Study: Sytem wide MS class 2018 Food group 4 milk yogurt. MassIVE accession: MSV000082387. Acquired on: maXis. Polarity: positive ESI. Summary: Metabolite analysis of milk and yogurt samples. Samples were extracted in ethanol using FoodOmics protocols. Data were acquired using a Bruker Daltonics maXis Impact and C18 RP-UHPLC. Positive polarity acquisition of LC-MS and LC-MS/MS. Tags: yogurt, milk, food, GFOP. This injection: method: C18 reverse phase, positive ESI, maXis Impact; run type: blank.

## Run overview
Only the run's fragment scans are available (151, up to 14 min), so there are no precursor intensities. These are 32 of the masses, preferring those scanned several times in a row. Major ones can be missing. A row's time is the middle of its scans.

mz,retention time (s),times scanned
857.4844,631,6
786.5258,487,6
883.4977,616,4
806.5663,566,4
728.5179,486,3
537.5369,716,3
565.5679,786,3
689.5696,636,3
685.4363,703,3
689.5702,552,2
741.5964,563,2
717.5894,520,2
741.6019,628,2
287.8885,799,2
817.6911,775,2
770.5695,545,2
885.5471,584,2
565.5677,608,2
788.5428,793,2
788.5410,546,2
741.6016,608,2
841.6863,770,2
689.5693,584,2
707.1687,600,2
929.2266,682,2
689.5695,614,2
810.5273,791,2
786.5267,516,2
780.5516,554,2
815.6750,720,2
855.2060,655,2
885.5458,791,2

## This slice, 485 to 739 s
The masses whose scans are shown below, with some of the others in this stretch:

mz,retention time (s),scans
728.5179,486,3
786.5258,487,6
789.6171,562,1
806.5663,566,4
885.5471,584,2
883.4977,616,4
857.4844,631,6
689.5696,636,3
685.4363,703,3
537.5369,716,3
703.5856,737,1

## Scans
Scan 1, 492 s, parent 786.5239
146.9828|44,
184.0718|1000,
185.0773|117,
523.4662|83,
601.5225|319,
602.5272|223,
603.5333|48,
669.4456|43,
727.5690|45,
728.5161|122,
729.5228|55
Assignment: Composition C42H77NO10P+; not identified further.

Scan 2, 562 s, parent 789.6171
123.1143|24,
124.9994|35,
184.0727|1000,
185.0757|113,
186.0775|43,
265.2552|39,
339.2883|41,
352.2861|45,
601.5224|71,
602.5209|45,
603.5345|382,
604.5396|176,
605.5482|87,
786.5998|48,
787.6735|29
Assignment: Probably PC 36:1, C44H86NO8P, as [M+H]+. The selected precursor is its M+1 isotope peak. Confidence 0.73.

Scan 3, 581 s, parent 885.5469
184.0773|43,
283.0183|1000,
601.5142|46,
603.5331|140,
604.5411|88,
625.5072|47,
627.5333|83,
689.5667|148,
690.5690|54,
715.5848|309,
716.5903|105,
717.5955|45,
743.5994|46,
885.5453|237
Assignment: C45H83NaO13P+; most likely C45H83O13P as [M+Na]+. No structure assigned. Confidence 0.87.
Assigned peaks:
  283.0183 C6H13NaO9P+
  601.5142 C37H70NaO4+
  715.5848 C43H80NaO6+
  885.5453 C45H83NaO13P+ (precursor)

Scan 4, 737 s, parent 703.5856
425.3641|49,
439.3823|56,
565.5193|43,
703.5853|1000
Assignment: Tentative composition C42H80NaO6+. Confidence 0.81.
Assigned peaks:
  425.3641 C26H49O4+
  703.5853 C42H80NaO6+ (precursor)

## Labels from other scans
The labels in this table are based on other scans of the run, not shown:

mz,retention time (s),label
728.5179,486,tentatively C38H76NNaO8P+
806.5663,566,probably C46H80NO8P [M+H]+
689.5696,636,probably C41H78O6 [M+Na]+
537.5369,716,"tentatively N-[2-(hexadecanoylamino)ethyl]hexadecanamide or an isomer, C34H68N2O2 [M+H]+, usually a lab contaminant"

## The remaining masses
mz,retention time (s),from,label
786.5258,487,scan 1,probably C42H77NO10P+
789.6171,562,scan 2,perhaps an isotope peak of C44H87NO8P+
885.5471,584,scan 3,probably C45H83O13P [M+Na]+
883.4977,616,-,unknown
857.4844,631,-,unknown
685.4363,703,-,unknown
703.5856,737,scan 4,tentatively C42H80NaO6+